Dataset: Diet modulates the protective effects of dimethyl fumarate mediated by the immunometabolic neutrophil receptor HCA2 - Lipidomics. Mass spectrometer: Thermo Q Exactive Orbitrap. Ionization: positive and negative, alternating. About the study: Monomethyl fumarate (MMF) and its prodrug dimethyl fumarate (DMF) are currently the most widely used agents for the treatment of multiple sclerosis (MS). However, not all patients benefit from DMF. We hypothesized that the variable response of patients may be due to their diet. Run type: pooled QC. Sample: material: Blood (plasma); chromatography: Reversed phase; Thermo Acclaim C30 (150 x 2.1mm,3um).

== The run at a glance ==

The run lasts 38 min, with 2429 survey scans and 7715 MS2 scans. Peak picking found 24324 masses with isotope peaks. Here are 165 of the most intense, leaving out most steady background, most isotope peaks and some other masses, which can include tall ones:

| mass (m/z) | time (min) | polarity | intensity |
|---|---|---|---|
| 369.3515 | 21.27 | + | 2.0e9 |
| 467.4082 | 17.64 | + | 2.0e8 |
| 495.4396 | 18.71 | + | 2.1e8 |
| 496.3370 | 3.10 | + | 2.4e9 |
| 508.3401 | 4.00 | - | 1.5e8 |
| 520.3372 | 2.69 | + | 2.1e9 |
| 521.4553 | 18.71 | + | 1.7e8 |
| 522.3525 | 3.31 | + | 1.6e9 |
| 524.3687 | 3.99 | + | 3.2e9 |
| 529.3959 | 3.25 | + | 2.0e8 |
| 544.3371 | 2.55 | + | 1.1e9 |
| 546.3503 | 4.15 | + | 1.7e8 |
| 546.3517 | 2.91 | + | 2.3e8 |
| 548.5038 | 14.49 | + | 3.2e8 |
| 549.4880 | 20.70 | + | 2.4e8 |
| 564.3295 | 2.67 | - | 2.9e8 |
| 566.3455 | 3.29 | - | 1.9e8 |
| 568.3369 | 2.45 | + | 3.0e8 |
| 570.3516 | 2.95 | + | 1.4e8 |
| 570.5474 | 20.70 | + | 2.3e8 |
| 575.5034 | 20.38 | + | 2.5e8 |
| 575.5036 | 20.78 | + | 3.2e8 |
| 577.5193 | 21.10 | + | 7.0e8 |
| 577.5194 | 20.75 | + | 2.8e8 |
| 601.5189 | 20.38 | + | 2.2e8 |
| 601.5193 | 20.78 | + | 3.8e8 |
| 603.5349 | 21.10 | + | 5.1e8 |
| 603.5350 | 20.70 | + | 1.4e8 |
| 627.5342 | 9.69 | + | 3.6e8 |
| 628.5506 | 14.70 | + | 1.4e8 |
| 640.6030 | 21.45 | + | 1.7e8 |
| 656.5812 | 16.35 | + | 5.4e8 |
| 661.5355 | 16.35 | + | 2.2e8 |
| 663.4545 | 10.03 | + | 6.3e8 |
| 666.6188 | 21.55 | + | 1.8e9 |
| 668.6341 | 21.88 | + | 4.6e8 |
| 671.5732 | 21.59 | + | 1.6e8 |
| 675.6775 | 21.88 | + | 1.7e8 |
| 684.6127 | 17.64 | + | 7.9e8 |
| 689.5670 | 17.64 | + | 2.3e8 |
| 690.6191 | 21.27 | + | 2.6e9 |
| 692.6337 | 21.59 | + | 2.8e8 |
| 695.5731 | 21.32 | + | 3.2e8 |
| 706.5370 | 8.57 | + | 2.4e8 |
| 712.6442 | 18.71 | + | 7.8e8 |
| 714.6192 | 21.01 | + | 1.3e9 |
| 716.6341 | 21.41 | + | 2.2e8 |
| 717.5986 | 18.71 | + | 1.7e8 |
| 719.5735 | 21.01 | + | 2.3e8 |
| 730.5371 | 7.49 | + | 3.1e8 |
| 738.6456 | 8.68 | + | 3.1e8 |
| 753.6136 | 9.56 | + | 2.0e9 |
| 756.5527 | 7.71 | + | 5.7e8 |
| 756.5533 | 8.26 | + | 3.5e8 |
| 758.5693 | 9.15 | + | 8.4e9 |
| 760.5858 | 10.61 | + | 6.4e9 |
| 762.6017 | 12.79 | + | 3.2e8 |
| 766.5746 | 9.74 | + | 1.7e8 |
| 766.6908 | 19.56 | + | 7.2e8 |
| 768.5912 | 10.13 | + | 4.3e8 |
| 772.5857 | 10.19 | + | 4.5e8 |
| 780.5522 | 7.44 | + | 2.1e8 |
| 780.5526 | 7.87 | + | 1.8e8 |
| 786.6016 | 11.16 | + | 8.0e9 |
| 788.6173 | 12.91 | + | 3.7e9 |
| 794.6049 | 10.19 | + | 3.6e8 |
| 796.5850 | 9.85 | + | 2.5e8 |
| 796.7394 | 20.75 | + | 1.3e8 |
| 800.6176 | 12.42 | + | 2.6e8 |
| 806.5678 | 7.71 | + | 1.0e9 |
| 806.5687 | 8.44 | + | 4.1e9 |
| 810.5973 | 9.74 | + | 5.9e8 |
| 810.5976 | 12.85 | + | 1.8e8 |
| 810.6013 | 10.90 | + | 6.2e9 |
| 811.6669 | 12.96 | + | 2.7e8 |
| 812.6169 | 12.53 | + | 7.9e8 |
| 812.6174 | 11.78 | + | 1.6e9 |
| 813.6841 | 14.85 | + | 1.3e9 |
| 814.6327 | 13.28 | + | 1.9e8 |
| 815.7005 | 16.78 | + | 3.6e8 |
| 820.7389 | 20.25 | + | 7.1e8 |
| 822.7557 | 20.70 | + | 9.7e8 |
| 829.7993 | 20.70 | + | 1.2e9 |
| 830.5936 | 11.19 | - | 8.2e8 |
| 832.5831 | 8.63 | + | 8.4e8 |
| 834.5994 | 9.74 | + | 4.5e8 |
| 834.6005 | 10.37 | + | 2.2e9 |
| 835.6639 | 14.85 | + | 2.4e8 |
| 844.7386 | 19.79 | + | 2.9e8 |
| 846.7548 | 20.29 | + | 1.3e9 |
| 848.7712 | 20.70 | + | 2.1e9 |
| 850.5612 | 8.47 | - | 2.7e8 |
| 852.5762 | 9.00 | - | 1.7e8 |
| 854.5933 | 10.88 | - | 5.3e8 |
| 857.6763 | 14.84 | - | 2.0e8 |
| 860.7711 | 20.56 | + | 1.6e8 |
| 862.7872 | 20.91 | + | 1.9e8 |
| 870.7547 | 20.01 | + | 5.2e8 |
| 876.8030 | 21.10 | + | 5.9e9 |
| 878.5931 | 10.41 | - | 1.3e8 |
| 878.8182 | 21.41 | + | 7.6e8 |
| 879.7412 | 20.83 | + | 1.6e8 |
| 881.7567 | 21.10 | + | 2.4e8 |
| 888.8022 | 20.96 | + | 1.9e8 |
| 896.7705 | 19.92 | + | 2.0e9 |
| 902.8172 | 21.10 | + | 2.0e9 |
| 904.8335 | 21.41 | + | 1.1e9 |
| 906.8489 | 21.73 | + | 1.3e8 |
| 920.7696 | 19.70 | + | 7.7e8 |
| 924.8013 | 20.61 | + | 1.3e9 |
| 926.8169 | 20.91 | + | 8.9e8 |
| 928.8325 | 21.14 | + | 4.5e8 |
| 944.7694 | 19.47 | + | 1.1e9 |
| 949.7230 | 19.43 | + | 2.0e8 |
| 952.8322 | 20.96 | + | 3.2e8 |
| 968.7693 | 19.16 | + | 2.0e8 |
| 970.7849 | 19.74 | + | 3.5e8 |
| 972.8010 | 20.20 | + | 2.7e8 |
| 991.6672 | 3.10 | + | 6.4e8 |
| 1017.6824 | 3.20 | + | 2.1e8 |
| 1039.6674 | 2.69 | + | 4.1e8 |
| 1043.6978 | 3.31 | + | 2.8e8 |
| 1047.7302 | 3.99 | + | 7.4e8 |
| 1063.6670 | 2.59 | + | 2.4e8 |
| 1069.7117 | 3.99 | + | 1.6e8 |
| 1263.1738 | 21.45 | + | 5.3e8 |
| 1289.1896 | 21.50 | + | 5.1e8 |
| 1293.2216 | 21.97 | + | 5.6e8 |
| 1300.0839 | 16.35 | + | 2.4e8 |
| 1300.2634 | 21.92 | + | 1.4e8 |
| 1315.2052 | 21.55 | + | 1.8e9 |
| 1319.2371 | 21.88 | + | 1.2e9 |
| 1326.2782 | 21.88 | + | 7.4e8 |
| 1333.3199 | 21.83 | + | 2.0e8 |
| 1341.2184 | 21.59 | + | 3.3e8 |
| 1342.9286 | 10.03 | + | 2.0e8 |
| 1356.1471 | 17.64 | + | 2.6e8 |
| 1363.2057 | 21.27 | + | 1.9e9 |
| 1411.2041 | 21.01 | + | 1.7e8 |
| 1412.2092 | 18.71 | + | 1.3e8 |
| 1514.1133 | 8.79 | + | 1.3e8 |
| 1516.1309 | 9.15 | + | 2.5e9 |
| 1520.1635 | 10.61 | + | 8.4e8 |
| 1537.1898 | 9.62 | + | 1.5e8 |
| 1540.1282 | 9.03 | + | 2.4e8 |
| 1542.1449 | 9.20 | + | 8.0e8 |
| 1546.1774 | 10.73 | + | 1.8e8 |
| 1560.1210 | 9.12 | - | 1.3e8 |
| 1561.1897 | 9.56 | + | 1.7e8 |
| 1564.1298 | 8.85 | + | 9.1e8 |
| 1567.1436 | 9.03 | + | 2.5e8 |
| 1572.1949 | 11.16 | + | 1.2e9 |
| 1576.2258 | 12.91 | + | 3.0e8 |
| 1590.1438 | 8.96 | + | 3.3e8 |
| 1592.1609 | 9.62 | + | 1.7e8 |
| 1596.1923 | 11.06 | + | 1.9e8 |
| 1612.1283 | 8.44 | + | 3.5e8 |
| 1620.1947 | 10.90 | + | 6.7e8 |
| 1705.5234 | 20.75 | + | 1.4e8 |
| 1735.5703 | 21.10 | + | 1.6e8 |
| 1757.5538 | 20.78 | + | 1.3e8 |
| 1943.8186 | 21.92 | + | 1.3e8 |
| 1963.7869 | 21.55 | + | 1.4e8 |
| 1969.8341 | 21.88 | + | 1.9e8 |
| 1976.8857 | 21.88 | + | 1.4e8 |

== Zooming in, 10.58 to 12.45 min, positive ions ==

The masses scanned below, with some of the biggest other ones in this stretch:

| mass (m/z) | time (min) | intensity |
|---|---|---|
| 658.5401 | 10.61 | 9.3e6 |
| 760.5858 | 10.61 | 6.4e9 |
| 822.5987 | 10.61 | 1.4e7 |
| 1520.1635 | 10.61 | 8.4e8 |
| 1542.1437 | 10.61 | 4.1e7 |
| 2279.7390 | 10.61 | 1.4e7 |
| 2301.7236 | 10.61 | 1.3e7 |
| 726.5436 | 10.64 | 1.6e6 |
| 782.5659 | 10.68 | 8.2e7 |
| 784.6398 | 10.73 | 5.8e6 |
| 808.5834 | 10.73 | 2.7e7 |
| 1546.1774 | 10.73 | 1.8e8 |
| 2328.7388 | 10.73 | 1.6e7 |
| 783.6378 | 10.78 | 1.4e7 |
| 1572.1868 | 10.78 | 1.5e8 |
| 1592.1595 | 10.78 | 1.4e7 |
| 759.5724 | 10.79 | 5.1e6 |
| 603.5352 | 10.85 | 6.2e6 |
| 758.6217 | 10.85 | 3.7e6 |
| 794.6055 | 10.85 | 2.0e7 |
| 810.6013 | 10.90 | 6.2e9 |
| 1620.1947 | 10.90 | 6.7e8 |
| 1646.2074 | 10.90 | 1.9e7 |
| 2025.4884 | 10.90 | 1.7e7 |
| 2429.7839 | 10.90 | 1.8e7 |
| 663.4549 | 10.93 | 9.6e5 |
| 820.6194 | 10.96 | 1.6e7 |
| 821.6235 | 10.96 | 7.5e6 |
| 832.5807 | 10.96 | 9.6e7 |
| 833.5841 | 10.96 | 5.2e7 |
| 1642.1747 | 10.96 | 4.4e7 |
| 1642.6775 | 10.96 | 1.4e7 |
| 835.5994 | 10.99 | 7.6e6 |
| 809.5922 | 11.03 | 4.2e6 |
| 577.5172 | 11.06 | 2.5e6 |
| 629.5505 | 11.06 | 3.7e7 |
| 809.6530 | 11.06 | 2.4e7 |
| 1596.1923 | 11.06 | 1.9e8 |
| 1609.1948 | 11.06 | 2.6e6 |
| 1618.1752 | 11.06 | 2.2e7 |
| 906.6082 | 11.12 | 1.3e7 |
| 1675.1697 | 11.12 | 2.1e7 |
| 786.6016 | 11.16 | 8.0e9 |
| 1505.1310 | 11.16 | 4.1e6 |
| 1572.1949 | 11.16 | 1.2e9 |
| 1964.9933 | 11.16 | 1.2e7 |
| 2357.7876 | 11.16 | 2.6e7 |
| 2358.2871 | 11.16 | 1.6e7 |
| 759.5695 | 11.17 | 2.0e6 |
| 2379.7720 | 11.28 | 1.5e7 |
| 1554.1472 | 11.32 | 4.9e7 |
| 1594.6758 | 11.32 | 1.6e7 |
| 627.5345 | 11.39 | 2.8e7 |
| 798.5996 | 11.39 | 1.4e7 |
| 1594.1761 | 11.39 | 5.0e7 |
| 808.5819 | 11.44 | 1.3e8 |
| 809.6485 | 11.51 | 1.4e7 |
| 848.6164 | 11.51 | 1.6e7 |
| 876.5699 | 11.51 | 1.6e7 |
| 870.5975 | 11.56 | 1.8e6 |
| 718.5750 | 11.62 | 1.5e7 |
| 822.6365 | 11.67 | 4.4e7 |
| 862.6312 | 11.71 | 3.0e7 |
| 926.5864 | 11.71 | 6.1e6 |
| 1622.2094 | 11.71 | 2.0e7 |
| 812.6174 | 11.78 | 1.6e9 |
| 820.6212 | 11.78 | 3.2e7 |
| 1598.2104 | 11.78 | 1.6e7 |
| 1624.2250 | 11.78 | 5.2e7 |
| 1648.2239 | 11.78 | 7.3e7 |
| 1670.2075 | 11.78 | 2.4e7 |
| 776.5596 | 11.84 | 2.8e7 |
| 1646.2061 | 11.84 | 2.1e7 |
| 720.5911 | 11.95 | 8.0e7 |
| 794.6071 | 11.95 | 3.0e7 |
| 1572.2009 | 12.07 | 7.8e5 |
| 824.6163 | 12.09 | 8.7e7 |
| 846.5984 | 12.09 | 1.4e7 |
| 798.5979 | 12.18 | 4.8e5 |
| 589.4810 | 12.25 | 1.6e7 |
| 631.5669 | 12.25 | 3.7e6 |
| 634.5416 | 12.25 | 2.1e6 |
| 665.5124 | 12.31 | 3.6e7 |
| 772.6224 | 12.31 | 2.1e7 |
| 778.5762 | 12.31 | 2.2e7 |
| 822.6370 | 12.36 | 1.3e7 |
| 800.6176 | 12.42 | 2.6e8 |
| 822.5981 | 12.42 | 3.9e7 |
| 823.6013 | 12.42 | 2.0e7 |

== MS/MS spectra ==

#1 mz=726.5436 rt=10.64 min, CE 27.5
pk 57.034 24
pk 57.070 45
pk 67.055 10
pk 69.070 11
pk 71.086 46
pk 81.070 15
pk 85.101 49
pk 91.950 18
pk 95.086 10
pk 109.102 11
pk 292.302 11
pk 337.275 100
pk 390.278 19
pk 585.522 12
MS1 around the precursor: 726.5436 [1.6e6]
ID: Probably PE O-36:4, C41H76NO7P, as [M+H]+.
Fragment ions: 585.522 = C39H69O3+; 337.275 = C21H37O3+; 292.302 = C20H38N+; 109.102 = C8H13+; 95.086 = C7H11+; 85.101 = C6H13+; 81.070 = C6H9+; 71.086 = C5H11+; 69.070 = C5H9+; 67.055 = C5H7+; 57.070 = C4H9+; 57.034 = C3H5O+

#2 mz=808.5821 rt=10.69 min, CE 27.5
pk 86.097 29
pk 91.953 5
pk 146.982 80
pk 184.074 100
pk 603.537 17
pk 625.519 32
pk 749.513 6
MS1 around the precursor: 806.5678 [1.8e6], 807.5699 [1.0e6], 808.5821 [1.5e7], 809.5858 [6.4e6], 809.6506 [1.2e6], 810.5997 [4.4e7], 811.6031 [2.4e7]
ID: Ion formula probably C44H84NNaO8P+. Likely class: Glycerophospholipids.
Fragment ions: 749.513 = C41H75NaO8P+ (loss of C3H9N); 146.982 = C2H5NaO4P+; 86.097 = C5H12N+

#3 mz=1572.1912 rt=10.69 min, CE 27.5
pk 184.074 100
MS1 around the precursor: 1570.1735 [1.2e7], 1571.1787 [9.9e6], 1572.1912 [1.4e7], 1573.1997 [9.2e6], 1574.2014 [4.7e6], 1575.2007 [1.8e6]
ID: Lipid PC 36:2 (C44H84NO8P, [2M+H]+); chains and positions are not fixed. This ion alone may not settle the call.
Fragment ions: 184.074 = C5H15NO4P+

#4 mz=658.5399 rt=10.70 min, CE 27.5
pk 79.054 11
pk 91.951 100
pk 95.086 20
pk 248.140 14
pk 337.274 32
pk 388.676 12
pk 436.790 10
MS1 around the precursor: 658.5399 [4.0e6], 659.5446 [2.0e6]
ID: Ion formula probably C41H72NO5+. Much of the strong signal is not assigned to this ion.

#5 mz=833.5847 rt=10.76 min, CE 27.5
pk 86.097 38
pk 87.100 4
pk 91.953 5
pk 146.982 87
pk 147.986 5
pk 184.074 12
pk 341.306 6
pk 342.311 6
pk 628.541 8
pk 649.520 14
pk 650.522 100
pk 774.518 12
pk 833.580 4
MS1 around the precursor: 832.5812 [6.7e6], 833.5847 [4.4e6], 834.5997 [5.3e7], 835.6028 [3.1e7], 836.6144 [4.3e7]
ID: Probably PC 38:4, C46H84NO8P, as [M+Na]+. What was isolated is the M+1 isotope of that ion.

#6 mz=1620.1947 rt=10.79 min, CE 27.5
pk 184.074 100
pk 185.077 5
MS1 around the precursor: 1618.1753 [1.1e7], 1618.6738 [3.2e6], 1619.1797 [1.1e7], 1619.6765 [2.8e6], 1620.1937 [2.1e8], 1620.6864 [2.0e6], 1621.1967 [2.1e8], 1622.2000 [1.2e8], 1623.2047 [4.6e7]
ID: Lipid PC 38:4 (C46H84NO8P, [2M+H]+); chains and positions are not fixed. This ion alone may not settle the call.
Fragment ions: 184.074 = C5H15NO4P+

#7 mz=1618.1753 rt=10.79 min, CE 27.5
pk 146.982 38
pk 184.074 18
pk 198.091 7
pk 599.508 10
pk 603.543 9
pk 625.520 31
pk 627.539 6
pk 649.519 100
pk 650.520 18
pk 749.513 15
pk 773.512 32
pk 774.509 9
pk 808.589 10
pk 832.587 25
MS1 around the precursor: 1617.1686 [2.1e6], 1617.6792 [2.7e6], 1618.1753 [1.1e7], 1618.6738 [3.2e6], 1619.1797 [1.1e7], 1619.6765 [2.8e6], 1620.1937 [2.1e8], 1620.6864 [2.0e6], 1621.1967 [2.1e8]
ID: Ion formula probably C90H168N2NaO16P2+. This ion alone may not settle the call. Much of the strong signal is not assigned to this ion.

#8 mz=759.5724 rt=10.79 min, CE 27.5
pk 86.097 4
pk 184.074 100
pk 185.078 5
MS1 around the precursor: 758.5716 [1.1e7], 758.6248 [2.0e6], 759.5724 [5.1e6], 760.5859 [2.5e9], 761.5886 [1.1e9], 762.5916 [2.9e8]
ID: Lipid PC 34:2 (C42H80NO8P, [M+H]+); chains and positions are not fixed. What was isolated is the M+1 isotope of that ion.

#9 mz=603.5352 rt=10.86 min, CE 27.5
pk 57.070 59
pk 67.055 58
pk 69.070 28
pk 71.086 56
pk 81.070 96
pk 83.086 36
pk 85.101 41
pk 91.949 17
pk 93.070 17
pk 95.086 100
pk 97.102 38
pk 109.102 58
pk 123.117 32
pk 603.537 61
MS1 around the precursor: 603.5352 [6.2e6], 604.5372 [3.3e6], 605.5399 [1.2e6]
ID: Likely formula C39H72O5 ([M+H-H2O]+, ion C39H71O4+).
Fragment ions: 603.537 = precursor; 123.117 = C9H15+; 109.102 = C8H13+; 97.102 = C7H13+; 95.086 = C7H11+; 93.070 = C7H9+; 85.101 = C6H13+; 83.086 = C6H11+; 81.070 = C6H9+; 71.086 = C5H11+; 69.070 = C5H9+; 67.055 = C5H7+; 57.070 = C4H9+

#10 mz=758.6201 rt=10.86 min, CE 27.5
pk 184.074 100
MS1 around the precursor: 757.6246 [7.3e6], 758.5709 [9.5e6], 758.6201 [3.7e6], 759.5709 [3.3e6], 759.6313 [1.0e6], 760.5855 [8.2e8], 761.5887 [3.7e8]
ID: Tentatively the lipid SM 38:2;O2 (C43H85N2O6P, [M+H]+). What was isolated is the M+1 isotope of that ion. The spectrum may be mixed.

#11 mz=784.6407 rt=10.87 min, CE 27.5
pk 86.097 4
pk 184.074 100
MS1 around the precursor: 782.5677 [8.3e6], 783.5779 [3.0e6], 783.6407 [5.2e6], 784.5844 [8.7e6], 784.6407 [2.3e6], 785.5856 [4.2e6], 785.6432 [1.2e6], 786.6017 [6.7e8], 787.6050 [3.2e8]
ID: Lipid SM 40:3;O2 (C45H87N2O6P, [M+H]+); chains and positions are not fixed. What was isolated is the M+1 isotope of that ion. The spectrum may be mixed.

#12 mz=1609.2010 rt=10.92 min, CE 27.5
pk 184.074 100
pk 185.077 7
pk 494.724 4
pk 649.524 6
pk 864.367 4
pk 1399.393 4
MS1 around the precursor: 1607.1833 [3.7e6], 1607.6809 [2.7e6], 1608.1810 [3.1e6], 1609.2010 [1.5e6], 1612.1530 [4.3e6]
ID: Ion formula probably C90H168N3O16P2+.
Fragment ions: 184.074 = C5H15NO4P+

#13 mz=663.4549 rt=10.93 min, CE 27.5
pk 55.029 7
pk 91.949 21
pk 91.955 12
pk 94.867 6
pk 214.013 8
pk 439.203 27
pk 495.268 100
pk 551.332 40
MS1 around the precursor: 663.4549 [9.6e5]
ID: Likely Tris(2,4-di-tert-butylphenyl)phosphate, CC(C)(C)c1ccc(OP(=O)(Oc2ccc(C(C)(C)C)cc2C(C)(C)C)Oc2ccc(C(C)(C)C)cc2C(C)(C)C)c(C(C)(C)C)c1 or a close isomer (C42H63O4P, [M+H]+). Likely class: Organic phosphoric acids and derivatives.
Possible structures for C42H63O4P [M+H]+ (probability): Tris(2,4-di-tert-butylphenyl)phosphate, CC(C)(C)c1ccc(OP(=O)(Oc2ccc(C(C)(C)C)cc2C(C)(C)C)Oc2ccc(C(C)(C)C)cc2C(C)(C)C)c(C(C)(C)C)c1: 0.38; tris(3,5-ditert-butylphenyl) phosphate, CC(C)(C)c1cc(OP(=O)(Oc2cc(C(C)(C)C)cc(C(C)(C)C)c2)Oc2cc(C(C)(C)C)cc(C(C)(C)C)c2)cc(C(C)(C)C)c1: 0.04; none of these: 0.58
Fragment ions: 551.332 = C34H48O4P+; 495.268 = C30H40O4P+; 439.203 = C26H32O4P+

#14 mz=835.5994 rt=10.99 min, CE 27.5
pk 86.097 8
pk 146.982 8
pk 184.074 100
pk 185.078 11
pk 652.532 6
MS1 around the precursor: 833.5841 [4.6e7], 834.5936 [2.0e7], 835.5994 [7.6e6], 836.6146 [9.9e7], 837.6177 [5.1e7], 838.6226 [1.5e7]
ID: Tentatively the lipid PC 40:6 (C48H84NO8P, [M+H]+). What was isolated is the M+1 isotope of that ion.

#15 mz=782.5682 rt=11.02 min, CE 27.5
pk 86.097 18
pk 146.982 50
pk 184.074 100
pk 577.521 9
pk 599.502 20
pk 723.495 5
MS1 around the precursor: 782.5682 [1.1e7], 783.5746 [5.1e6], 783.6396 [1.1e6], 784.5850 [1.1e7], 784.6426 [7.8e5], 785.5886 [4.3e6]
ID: Ion formula probably C42H82NNaO8P+.
Fragment ions: 723.495 = C39H73NaO8P+ (loss of C3H9N); 146.982 = C2H5NaO4P+; 86.097 = C5H12N+

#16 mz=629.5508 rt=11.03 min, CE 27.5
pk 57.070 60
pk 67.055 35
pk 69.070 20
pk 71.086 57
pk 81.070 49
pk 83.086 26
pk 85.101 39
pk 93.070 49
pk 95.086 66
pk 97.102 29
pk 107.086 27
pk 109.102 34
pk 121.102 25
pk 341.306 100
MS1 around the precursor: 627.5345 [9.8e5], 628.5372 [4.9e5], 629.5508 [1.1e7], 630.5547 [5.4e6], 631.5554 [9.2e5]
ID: Ion formula probably C41H73O4+.
Fragment ions: 341.306 = C21H41O3+; 121.102 = C9H13+; 109.102 = C8H13+; 107.086 = C8H11+; 97.102 = C7H13+; 95.086 = C7H11+; 93.070 = C7H9+; 85.101 = C6H13+; 83.086 = C6H11+; 81.070 = C6H9+; 71.086 = C5H11+; 69.070 = C5H9+; 67.055 = C5H7+; 57.070 = C4H9+

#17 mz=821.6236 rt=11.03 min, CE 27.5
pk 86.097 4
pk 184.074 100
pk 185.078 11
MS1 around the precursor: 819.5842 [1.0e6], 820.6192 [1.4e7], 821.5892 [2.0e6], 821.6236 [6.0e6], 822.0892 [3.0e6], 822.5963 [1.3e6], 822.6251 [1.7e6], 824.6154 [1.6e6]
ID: Probably PC O-40:6, C48H86NO7P, as [M+H]+. What was isolated is the M+1 isotope of that ion.

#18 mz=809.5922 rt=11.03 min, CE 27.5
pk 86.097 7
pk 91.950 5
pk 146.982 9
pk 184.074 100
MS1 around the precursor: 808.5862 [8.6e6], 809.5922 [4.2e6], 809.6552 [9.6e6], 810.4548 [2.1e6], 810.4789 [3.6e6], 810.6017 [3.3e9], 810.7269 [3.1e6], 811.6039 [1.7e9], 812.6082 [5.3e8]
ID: Ion formula probably C44H84NNaO8P+. What was isolated is the M+1 isotope of that ion. The spectrum may be mixed.

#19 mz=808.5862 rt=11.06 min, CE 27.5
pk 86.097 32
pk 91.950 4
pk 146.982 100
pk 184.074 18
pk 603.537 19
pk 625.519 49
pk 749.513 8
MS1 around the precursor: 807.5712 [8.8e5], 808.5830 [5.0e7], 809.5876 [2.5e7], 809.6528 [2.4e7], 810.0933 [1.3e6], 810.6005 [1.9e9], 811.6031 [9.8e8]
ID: Likely formula C44H84NO8P ([M+Na]+, ion C44H84NNaO8P+). Likely class: Glycerophospholipids.
Fragment ions: 749.513 = C41H75NaO8P+ (loss of C3H9N); 146.982 = C2H5NaO4P+; 86.097 = C5H12N+

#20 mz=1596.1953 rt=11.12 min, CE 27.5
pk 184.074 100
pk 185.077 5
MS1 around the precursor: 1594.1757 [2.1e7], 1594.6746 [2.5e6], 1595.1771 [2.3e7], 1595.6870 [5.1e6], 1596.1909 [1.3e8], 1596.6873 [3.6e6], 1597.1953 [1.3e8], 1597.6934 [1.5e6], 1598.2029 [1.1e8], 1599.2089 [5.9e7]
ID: Ion formula probably C90H169N2O16P2+.
Fragment ions: 184.074 = C5H15NO4P+

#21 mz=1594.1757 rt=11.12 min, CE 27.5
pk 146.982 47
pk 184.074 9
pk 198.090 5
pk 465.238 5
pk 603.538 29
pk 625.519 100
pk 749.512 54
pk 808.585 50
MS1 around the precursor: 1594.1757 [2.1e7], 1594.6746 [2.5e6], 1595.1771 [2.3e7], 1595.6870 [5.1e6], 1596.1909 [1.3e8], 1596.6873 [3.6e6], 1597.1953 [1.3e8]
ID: Elutes with scan 19, and the two masses fit one molecule, C44H84NO8P, as [M+Na]+ there and [2M+Na]+ here. So this ion is probably C88H168N2NaO16P2+.

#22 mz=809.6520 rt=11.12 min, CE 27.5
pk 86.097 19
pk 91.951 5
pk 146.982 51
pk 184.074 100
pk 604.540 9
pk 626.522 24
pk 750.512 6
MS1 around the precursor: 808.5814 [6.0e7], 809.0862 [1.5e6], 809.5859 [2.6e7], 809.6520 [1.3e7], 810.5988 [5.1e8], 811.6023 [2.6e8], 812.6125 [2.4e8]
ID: Likely formula C47H89N2O6P ([M+H]+, ion C47H90N2O6P+). This scan alone may not settle the call. The spectrum may be mixed.
Fragment ions: 184.074 = C5H15NO4P+; 86.097 = C5H12N+

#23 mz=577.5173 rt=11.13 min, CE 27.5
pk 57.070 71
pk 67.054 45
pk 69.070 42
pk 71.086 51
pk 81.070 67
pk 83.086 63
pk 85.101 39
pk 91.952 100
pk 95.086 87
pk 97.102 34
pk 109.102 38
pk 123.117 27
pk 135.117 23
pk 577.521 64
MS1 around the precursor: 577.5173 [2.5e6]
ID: Ion formula probably C37H69O4+.
Fragment ions: 577.521 = precursor; 135.117 = C10H15+; 123.117 = C9H15+; 109.102 = C8H13+; 97.102 = C7H13+; 95.086 = C7H11+; 85.101 = C6H13+; 83.086 = C6H11+; 81.070 = C6H9+; 71.086 = C5H11+; 69.070 = C5H9+; 67.054 = C5H7+; 57.070 = C4H9+

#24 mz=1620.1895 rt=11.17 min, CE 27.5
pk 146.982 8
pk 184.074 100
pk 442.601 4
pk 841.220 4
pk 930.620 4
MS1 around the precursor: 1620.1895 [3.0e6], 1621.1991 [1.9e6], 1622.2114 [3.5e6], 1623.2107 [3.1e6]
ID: Probably PC 38:4, C46H84NO8P, as [2M+H]+. This ion alone may not settle the call.
Fragment ions: 184.074 = C5H15NO4P+

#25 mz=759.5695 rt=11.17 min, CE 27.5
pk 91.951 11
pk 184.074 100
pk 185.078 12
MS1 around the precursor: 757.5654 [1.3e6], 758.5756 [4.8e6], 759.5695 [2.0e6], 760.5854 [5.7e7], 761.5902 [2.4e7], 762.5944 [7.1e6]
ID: Probably PC 34:2, C42H80NO8P, as [M+H]+. What was isolated is the M+1 isotope of that ion.

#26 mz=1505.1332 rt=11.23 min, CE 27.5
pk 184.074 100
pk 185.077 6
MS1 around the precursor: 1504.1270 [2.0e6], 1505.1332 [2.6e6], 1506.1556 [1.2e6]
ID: Ion formula probably C82H160N3O16P2+.
Fragment ions: 184.074 = C5H15NO4P+

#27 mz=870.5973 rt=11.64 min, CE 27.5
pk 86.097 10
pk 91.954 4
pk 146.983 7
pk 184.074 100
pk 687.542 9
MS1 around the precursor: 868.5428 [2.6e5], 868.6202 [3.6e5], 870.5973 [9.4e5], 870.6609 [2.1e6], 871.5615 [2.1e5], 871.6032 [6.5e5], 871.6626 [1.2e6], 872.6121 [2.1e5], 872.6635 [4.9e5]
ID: Composition C49H86NNaO8P+; not identified further. Likely class: Glycerophospholipids. This ion alone may not settle the call.
Fragment ions: 146.983 = C2H5NaO4P+; 86.097 = C5H12N+

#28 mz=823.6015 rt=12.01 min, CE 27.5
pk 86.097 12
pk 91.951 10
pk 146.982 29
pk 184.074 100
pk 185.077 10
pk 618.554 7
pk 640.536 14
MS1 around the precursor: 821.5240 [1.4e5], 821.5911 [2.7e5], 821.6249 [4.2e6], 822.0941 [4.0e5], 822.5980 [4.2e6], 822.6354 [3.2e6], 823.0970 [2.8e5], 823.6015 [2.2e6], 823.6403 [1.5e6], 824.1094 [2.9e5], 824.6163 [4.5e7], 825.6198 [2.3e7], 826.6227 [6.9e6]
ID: Composition C46H84N2O8P+; not identified further. This ion alone may not settle the call.
Fragment ions: 184.074 = C5H15NO4P+; 86.097 = C5H12N+

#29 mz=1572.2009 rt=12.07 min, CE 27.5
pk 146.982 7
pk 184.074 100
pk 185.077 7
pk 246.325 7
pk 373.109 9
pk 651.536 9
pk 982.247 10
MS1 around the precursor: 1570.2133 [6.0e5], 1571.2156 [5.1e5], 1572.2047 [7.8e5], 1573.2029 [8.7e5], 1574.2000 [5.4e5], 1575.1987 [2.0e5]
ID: Probably PC 36:2, C44H84NO8P, as [2M+H]+. This ion alone may not settle the call.
Fragment ions: 184.074 = C5H15NO4P+

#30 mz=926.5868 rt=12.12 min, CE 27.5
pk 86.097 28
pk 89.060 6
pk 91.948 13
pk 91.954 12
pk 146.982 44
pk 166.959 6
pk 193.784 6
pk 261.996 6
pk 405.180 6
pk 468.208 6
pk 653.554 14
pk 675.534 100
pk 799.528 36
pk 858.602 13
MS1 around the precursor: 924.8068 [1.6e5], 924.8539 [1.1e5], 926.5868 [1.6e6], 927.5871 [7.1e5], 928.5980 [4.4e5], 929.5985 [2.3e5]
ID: By mass alone: 89.060 C4H9O2+, 86.097 C5H12N+. No formula scored well. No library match.

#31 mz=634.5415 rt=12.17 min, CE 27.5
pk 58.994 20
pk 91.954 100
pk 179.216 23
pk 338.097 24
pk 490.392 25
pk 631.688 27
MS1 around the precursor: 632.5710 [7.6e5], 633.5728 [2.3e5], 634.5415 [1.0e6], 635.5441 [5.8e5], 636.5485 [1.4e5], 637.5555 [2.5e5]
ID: Ion formula probably C39H72NO5+. Much of the strong signal is not assigned to this ion.

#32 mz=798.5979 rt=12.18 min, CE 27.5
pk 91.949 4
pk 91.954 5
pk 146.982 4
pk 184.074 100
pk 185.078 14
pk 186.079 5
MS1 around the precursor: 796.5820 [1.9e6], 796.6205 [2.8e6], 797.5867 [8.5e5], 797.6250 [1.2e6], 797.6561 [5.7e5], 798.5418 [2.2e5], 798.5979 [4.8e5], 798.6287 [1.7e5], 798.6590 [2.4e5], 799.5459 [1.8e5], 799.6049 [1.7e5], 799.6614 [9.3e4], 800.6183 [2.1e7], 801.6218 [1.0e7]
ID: Likely formula C45H84NO8P ([M+H]+, ion C45H85NO8P+). Likely class: Glycerophospholipids. This scan alone may not settle the call. The spectrum may be mixed.
Fragment ions: 184.074 = C5H15NO4P+

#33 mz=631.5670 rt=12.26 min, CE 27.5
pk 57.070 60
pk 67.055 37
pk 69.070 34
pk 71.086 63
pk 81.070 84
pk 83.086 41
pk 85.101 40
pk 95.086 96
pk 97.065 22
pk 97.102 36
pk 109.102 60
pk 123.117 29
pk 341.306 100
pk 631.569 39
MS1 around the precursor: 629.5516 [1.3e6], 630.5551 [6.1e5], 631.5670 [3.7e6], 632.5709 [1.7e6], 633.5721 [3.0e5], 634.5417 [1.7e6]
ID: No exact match. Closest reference: DG 34:1 ([M+H-H2O]+ 577.5190), shifted by +54.0470 (+C4H6). That gives C41H75O4+. The scaffold is a hypothesis.
Fragment ions: 631.569 = precursor; 123.117 = C9H15+; 109.102 = C8H13+; 97.102 = C7H13+; 95.086 = C7H11+; 85.101 = C6H13+; 83.086 = C6H11+; 81.070 = C6H9+; 71.086 = C5H11+; 69.070 = C5H9+; 67.055 = C5H7+; 57.070 = C4H9+

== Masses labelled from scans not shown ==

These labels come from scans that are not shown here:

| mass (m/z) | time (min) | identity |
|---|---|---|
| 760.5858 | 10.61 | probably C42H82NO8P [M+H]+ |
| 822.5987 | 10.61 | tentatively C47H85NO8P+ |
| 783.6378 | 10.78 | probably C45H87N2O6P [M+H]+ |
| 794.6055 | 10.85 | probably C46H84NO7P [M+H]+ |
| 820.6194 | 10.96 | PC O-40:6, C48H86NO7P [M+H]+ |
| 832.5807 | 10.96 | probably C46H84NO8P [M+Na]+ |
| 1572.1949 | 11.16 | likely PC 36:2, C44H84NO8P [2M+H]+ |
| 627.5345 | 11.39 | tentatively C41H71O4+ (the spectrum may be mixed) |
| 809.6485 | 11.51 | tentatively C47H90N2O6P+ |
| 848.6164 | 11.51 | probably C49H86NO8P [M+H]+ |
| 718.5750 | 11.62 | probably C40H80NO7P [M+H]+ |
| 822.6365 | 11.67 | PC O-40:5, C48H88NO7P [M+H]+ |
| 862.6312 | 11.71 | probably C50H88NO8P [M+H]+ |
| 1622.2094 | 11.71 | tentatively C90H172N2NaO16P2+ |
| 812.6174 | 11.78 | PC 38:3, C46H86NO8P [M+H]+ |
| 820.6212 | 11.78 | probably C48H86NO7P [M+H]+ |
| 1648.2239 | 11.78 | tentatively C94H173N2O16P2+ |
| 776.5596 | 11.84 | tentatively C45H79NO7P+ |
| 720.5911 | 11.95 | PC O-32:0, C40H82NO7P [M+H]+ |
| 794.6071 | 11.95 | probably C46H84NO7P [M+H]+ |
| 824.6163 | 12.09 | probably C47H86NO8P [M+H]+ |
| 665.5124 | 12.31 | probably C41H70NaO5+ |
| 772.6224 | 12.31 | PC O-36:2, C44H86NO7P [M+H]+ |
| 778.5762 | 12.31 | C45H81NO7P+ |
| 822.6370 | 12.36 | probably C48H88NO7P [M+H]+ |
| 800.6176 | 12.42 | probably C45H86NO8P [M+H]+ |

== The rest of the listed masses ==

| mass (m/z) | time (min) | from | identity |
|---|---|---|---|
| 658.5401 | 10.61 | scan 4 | tentatively C41H72NO5+ (the spectrum may be mixed) |
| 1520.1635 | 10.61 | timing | probably [2M+H]+ of the molecule that gives 760.5858 (C42H82NO8P) |
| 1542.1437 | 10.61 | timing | probably [2M+Na]+ of the molecule that gives 760.5858 (C42H82NO8P) |
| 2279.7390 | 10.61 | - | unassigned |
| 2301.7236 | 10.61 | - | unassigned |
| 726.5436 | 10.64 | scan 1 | likely PE O-36:4, C41H76NO7P [M+H]+ |
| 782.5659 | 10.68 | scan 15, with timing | probably [M+Na]+ of the molecule that gives 760.5858 (C42H82NO8P) |
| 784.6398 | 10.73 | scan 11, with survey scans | probably an isotope peak of 783.6378 |
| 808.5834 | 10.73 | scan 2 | tentatively C44H84NNaO8P+ |
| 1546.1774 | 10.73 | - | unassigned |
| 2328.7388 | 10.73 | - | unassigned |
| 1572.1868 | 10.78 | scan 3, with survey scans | probably an isotope peak of 1570.1782, and not the ion that its scan alone suggests |
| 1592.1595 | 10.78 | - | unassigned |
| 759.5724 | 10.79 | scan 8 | perhaps an isotope peak of C42H81NO8P+ |
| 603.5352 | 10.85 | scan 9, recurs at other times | probably C39H72O5 [M+H-H2O]+ (perhaps background, or a peak's tail) |
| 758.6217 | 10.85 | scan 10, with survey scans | probably an isotope peak of 757.6247 |
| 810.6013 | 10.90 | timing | probably [M+H]+ of the molecule that gives 1620.1947 (likely PC 38:4) |
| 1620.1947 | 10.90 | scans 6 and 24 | likely PC 38:4, C46H84NO8P [2M+H]+ |
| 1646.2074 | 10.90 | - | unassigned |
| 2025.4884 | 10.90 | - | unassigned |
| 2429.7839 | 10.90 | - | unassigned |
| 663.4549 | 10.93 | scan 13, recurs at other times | likely Tris(2,4-di-tert-butylphenyl)phosphate or an isomer, C42H63O4P [M+H]+, usually a lab contaminant (perhaps background, or a peak's tail) |
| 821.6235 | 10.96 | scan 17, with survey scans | probably an isotope peak of 820.6194 |
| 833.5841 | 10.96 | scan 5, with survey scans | probably an isotope peak of 832.5807 |
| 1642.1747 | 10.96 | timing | probably [2M+Na]+ of the molecule that gives 1620.1947 (likely PC 38:4) |
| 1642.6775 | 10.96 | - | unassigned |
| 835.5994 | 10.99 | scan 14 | perhaps an isotope peak of C48H85NO8P+ |
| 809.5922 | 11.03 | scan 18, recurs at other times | perhaps an isotope peak of C44H84NNaO8P+ (perhaps background, or a peak's tail) |
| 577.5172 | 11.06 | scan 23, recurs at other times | tentatively C37H69O4+ (perhaps background, or a peak's tail) |
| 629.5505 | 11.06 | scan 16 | tentatively C41H73O4+ |
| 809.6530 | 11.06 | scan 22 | probably C47H89N2O6P [M+H]+ (the spectrum may be mixed) |
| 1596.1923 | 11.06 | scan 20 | tentatively C90H169N2O16P2+ |
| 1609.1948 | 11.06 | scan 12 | tentatively C90H168N3O16P2+ |
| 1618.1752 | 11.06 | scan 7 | tentatively C90H168N2NaO16P2+ (the spectrum may be mixed) |
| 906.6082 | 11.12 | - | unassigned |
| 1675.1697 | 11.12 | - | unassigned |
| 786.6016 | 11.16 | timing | probably [M+H]+ of the molecule that gives 1572.1949 (likely PC 36:2) |
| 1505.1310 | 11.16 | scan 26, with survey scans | probably an isotope peak of 1504.1266, and not the ion that its scan alone suggests |
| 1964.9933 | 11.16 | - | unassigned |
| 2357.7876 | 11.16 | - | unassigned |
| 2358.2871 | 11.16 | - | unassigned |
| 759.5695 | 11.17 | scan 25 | perhaps an isotope peak of C42H81NO8P+ |
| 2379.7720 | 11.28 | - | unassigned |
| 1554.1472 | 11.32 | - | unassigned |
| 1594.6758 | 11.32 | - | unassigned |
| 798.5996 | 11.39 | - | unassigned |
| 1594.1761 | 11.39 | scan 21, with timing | probably [2M+Na]+ of the molecule that gives 808.5819 (C44H84NO8P) |
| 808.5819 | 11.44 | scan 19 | probably C44H84NO8P [M+Na]+ |
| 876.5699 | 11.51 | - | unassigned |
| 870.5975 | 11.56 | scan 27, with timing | probably [M+Na]+ of the molecule that gives 848.6164 (C49H86NO8P) |
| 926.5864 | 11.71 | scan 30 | unassigned |
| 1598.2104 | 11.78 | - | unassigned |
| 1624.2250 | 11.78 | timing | probably [2M+H]+ of the molecule that gives 812.6174 (PC 38:3) |
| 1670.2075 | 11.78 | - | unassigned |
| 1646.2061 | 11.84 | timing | probably [2M+Na]+ of the molecule that gives 812.6174 (PC 38:3) |
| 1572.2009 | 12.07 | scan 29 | likely PC 36:2, C44H84NO8P [2M+H]+ |
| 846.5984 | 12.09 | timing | probably [M+Na]+ of the molecule that gives 824.6163 (C47H86NO8P) |
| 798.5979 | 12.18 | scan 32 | probably C45H84NO8P [M+H]+ (the spectrum may be mixed) |
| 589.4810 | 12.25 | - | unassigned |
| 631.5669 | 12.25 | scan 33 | C41H75O4+ |
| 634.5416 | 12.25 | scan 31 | tentatively C39H72NO5+ (the spectrum may be mixed) |
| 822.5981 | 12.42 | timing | probably [M+Na]+ of the molecule that gives 800.6176 (C45H86NO8P) |
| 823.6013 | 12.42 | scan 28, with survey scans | probably an isotope peak of 822.5981, and not the ion that its scan alone suggests |

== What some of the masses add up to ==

- At 10.61 min, 4 masses probably come from one molecule, C42H82NO8P: 760.5858 [M+H]+, 782.5659 [M+Na]+, 1520.1635 [2M+H]+ and 1542.1437 [2M+Na]+.
- At 10.90 min, 3 masses probably come from one molecule, likely PC 38:4 (C46H84NO8P): 1620.1947 [2M+H]+, 810.6013 [M+H]+ and 1642.1747 [2M+Na]+.
- At 11.16 min, 2 masses probably come from one molecule, likely PC 36:2 (C44H84NO8P): 1572.1949 [2M+H]+ and 786.6016 [M+H]+.
- At 11.44 min, 2 masses probably come from one molecule, C44H84NO8P: 808.5819 [M+Na]+ and 1594.1761 [2M+Na]+.
- At 11.51 min, 2 masses probably come from one molecule, C49H86NO8P: 848.6164 [M+H]+ and 870.5975 [M+Na]+.
- At 11.78 min, 3 masses probably come from one molecule, PC 38:3 (C46H86NO8P): 812.6174 [M+H]+, 1624.2250 [2M+H]+ and 1646.2061 [2M+Na]+.
- At 12.09 min, 2 masses probably come from one molecule, C47H86NO8P: 824.6163 [M+H]+ and 846.5984 [M+Na]+.
- At 12.42 min, 2 masses probably come from one molecule, C45H86NO8P: 800.6176 [M+H]+ and 822.5981 [M+Na]+.